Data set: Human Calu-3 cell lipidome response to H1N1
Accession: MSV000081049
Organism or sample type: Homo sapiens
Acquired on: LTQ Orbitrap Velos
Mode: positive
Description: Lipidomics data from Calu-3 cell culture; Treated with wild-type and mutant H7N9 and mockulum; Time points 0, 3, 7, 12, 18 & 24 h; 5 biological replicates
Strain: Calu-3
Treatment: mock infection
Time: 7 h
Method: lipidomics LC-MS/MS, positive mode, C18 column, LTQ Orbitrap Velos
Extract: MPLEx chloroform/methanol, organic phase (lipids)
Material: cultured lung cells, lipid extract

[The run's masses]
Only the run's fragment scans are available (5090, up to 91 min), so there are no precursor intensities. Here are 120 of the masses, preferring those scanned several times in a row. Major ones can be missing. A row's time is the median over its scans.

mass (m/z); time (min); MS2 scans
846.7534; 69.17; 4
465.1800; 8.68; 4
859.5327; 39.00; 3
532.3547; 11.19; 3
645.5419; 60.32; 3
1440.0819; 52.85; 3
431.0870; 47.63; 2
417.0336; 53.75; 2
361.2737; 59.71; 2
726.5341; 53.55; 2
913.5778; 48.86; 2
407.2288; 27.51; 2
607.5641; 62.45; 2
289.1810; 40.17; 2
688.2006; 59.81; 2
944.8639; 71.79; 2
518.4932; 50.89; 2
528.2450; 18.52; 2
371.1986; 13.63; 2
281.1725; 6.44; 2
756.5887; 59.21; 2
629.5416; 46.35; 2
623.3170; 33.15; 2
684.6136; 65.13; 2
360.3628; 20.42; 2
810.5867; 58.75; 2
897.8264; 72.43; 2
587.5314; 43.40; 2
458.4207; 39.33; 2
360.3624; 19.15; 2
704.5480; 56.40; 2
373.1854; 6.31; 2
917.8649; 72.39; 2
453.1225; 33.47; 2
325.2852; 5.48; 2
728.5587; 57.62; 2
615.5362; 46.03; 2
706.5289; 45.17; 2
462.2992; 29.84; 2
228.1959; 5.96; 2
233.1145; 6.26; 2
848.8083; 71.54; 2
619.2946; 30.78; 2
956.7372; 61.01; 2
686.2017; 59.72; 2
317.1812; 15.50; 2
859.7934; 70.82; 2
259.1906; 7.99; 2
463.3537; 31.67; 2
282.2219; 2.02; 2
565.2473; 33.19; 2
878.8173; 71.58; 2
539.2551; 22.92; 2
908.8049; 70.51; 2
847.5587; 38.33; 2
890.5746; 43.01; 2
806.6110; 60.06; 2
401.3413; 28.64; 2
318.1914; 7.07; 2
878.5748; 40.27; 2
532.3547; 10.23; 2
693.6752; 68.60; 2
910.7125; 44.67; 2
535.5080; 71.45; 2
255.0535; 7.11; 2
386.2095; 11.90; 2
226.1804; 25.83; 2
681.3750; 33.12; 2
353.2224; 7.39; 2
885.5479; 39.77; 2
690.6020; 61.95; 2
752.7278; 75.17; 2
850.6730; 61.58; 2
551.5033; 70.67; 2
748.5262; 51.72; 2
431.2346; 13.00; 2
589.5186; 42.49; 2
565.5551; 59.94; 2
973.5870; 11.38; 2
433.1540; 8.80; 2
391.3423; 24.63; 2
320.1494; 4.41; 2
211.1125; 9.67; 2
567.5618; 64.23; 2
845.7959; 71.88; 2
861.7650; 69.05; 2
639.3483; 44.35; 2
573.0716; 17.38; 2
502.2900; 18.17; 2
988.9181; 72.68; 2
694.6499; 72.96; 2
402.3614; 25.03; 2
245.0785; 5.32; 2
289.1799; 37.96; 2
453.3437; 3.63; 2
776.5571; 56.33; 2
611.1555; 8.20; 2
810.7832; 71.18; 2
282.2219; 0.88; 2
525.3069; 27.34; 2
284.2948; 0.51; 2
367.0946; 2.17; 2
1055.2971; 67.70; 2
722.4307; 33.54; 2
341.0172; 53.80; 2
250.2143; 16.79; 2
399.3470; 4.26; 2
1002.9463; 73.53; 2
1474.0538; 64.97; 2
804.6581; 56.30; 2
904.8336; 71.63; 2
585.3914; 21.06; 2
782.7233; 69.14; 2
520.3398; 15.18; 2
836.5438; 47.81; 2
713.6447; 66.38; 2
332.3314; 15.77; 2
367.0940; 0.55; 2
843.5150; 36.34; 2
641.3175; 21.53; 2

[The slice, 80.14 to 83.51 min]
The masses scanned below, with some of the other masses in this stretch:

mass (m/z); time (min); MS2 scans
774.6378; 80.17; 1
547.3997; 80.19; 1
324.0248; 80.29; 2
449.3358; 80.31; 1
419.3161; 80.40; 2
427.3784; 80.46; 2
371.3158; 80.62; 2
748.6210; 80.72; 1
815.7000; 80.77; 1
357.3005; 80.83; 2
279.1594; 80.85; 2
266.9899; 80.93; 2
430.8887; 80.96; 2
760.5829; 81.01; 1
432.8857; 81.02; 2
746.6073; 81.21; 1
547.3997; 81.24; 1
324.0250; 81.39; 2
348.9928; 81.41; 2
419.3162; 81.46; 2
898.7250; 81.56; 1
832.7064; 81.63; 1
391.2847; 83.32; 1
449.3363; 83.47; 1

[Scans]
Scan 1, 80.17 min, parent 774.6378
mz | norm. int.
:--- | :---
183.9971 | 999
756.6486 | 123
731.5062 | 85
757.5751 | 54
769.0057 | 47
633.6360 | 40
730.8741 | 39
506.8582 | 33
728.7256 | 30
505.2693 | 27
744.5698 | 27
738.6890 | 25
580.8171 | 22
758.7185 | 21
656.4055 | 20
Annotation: Best ion formula, uncertain: C44H89NO7P+. A better scan would help confirm this. Some main peaks are unassigned, so the spectrum may be mixed.

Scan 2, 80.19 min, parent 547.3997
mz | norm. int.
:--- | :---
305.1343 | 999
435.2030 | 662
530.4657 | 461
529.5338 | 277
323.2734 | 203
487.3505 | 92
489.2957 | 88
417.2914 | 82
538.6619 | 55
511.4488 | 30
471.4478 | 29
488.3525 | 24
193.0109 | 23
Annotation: Best ion formula, uncertain: C33H55O6+. Some main peaks are unassigned, so the spectrum may be mixed.

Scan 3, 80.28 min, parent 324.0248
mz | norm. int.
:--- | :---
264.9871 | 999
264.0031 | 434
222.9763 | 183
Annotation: Mass differences fit C2H4O2 to 264.0031. Candidate ion formulas, none certain: C11H12NNaO7P+, score 0.15; C6H16NO10P2+, score 0.08. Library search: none.

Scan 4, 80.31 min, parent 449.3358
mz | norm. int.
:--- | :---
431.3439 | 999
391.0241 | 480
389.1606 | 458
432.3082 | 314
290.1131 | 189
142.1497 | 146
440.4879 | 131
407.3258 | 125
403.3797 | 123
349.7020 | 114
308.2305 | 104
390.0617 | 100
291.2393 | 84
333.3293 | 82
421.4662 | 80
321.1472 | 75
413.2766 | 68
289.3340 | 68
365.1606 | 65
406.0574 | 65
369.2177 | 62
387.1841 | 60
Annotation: Mass differences fit NH3 to 432.3082, C2H2O to 407.3258. No confident formula. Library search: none.

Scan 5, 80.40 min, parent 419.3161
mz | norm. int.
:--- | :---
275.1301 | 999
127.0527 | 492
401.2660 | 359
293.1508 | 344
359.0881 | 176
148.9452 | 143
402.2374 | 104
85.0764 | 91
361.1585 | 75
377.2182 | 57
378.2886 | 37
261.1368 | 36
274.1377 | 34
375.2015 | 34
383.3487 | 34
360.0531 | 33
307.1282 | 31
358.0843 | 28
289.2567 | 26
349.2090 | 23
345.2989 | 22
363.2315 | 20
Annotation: Best ion formula, uncertain: C26H43O4+. A better scan would help confirm this. Some main peaks are unassigned, so the spectrum may be mixed.

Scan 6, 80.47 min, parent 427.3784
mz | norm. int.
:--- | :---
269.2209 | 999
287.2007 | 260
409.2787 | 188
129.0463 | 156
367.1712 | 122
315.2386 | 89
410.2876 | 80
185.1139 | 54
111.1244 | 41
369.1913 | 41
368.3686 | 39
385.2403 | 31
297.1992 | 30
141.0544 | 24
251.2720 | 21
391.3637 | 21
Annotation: Composition C26H51O4+; not identified further. A better scan would help confirm this. Some main peaks are unassigned, so the spectrum may be mixed.

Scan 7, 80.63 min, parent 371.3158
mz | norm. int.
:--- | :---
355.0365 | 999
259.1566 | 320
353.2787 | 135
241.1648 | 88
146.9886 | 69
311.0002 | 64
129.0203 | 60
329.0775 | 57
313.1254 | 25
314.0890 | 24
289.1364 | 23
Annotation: Composition C22H43O4+; not identified further. A better scan would help confirm this. Some main peaks are unassigned, so the spectrum may be mixed.

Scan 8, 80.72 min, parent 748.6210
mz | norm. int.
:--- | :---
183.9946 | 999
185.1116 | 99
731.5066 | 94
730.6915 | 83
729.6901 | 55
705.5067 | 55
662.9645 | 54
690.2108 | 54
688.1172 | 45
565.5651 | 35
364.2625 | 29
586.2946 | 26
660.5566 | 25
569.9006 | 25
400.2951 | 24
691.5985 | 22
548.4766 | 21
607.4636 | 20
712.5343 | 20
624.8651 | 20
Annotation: Best ion formula, uncertain: C42H87NO7P+.

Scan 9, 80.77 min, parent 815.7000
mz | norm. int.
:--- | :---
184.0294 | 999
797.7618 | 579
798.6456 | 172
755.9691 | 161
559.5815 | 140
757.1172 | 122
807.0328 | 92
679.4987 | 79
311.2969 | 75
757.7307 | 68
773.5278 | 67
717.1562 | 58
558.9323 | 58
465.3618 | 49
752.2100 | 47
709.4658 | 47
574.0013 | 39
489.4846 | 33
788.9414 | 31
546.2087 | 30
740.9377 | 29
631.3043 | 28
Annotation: Best ion formula, uncertain: C47H96N2O6P+.

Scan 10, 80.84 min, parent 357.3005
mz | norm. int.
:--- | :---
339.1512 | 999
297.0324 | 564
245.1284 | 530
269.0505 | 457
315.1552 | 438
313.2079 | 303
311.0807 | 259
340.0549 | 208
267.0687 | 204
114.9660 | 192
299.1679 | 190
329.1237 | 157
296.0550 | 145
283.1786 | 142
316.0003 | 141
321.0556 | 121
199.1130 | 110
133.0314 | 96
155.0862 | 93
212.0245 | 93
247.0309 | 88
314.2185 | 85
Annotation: Best ion formula, uncertain: C21H41O4+. A better scan would help confirm this. Some main peaks are unassigned, so the spectrum may be mixed.

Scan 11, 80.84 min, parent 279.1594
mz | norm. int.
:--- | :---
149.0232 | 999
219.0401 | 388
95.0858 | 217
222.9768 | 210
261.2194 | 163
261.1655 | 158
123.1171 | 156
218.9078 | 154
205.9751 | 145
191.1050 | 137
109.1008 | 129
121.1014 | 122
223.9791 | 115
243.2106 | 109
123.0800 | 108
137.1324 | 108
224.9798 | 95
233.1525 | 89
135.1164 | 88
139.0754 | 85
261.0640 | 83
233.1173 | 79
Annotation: Ion C16H23O4+, likely [M+H]+ of C16H22O4; structure open. Estimated probability 0.89. Likely class: Benzene and substituted derivatives.
Fragment ions:
  m/z 95.0858 C7H11+
  m/z 109.1008 C8H13+
  m/z 121.1014 C9H13+
  m/z 123.0800 C8H11O+
  m/z 123.1171 C9H15+
  m/z 135.1164 C10H15+
  m/z 137.1324 C10H17+
  m/z 139.0754 C8H11O2+
  m/z 149.0232 C8H5O3+
  m/z 233.1173 C14H17O3+ (loss of C2H6O)
  m/z 233.1525 C15H21O2+ (loss of CH2O2)
Candidates for C16H22O4 [M+H]+, with the chance of each:
  0.07 Dibutyl phthalate, CCCCOC(=O)c1ccccc1C(=O)OCCCC
  0.03 Octyl hydrogen phthalate, CCCCCCCCOC(=O)c1ccccc1C(=O)O
  0.90 none of these

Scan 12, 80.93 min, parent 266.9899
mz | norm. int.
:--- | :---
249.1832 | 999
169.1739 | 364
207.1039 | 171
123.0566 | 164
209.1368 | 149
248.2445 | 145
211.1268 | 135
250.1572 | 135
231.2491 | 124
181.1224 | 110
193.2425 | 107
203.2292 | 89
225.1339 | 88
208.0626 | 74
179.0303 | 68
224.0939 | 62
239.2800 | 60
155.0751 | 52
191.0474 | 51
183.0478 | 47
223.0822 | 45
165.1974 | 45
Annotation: Reads as inorganic or metal-containing ion. A better scan would help confirm this. Estimated probability 0.78.

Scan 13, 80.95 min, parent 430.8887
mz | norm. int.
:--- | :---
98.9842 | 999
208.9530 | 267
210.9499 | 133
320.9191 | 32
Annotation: Reads as inorganic or metal-containing ion. Estimated probability 0.80.

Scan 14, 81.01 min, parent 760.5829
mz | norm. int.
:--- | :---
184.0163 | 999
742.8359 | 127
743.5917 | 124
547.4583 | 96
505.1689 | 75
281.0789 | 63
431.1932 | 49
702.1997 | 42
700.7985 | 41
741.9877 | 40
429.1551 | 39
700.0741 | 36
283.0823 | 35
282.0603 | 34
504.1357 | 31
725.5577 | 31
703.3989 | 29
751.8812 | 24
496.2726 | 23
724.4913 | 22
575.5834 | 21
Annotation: Tentatively the lipid PC 34:1 (C42H82NO8P, [M+H]+). Estimated probability 0.56.
Fragment ions:
  m/z 184.0163 C7H7NO3P+
  m/z 281.0789 C10H18O7P+

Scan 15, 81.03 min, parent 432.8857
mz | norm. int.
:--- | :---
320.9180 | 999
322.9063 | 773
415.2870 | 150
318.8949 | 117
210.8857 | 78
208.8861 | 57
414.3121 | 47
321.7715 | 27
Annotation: Reads as inorganic or metal-containing ion. A better scan would help confirm this. Estimated probability 0.78.

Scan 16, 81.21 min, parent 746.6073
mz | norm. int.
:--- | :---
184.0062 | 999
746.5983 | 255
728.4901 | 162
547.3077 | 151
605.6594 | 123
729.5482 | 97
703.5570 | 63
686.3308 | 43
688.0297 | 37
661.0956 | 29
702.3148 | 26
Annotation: Best ion formula, uncertain: C42H85NO7P+. A better scan would help confirm this.

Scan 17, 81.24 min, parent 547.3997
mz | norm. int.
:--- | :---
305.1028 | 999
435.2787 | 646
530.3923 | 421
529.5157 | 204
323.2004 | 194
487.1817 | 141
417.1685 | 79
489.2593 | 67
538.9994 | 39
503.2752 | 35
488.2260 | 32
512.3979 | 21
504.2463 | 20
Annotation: Composition C33H55O6+; not identified further. A better scan would help confirm this. Some main peaks are unassigned, so the spectrum may be mixed.

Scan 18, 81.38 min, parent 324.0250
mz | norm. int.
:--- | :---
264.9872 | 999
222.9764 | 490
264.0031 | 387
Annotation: Mass differences fit C2H4O2 to 264.0031. Candidate ion formulas, none certain: C8H16KNO8P+, score 0.18. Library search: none.

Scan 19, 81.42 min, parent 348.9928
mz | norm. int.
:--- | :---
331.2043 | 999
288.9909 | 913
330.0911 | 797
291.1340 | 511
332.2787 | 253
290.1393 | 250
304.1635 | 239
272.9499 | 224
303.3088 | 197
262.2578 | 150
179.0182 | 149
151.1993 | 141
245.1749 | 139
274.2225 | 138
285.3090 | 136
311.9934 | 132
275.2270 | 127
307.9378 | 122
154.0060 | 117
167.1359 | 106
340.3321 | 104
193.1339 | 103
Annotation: Reads as inorganic or metal-containing ion. A better scan would help confirm this. Estimated probability 0.78.

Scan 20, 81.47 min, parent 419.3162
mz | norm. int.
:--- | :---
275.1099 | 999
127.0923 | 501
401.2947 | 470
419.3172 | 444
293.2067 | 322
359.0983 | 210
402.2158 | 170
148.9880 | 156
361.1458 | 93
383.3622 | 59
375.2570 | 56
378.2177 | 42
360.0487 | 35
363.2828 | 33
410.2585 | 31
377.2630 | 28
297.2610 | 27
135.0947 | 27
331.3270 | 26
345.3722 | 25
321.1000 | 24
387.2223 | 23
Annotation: Best ion formula, uncertain: C26H43O4+. A better scan would help confirm this. Some main peaks are unassigned, so the spectrum may be mixed.

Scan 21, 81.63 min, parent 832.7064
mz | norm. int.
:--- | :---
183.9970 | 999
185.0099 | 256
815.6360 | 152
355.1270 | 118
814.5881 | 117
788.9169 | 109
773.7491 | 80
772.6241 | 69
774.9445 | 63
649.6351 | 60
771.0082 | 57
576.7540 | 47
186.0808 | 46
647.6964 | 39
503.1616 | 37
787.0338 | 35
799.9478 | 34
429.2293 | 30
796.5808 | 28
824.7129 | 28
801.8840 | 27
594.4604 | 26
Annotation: Best ion formula, uncertain: C48H97NO7P+. What was isolated is the M+2 isotope of that ion.

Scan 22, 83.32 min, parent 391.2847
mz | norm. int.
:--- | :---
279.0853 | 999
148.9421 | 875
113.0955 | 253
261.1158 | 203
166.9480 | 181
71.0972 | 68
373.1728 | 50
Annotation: Best ion formula, uncertain: C24H39O4+. Some main peaks are unassigned, so the spectrum may be mixed.

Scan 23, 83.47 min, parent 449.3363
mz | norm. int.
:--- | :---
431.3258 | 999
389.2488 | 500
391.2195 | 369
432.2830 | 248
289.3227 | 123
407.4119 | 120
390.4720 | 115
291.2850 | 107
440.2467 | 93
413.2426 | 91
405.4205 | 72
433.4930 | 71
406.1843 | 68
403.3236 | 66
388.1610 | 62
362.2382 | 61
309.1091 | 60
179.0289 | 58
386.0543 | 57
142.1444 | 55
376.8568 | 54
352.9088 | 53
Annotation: Best ion formula, uncertain: C26H45N2O4+.

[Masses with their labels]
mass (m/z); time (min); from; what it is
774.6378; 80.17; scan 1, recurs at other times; tentatively C44H89NO7P+ (the spectrum may be mixed) (perhaps background, or a peak's tail)
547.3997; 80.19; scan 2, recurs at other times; tentatively C33H55O6+ (the spectrum may be mixed) (perhaps background, or a peak's tail)
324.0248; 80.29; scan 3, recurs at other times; unlabelled (perhaps background, or a peak's tail)
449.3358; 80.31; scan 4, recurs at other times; unlabelled (perhaps background, or a peak's tail)
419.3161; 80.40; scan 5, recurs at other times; tentatively C26H43O4+ (the spectrum may be mixed) (perhaps background, or a peak's tail)
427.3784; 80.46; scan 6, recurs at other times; probably C26H51O4+ (the spectrum may be mixed) (perhaps background, or a peak's tail)
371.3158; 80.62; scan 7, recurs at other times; probably C22H43O4+ (the spectrum may be mixed) (perhaps background, or a peak's tail)
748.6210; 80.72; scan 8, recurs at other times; tentatively C42H87NO7P+ (perhaps background, or a peak's tail)
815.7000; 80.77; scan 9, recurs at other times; tentatively C47H96N2O6P+ (perhaps background, or a peak's tail)
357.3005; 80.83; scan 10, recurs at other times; tentatively C21H41O4+ (the spectrum may be mixed) (perhaps background, or a peak's tail)
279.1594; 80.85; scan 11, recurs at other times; probably C16H22O4 [M+H]+ (perhaps background, or a peak's tail)
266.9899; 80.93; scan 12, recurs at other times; probably an inorganic or metal-containing ion (perhaps background, or a peak's tail)
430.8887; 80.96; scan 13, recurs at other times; probably an inorganic or metal-containing ion (perhaps background, or a peak's tail)
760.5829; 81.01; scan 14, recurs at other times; tentatively PC 34:1, C42H82NO8P [M+H]+ (perhaps background, or a peak's tail)
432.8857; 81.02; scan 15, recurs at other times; probably an inorganic or metal-containing ion (perhaps background, or a peak's tail)
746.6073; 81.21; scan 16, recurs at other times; tentatively C42H85NO7P+ (perhaps background, or a peak's tail)
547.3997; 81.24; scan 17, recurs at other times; probably C33H55O6+ (the spectrum may be mixed) (perhaps background, or a peak's tail)
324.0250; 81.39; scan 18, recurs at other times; unlabelled (perhaps background, or a peak's tail)
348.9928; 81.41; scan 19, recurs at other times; probably an inorganic or metal-containing ion (perhaps background, or a peak's tail)
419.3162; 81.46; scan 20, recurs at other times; tentatively C26H43O4+ (the spectrum may be mixed) (perhaps background, or a peak's tail)
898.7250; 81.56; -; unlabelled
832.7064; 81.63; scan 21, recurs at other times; perhaps an isotope peak of C48H97NO7P+ (perhaps background, or a peak's tail)
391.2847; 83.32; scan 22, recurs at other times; tentatively C24H39O4+ (the spectrum may be mixed) (perhaps background, or a peak's tail)
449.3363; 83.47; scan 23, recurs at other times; tentatively C26H45N2O4+ (perhaps background, or a peak's tail)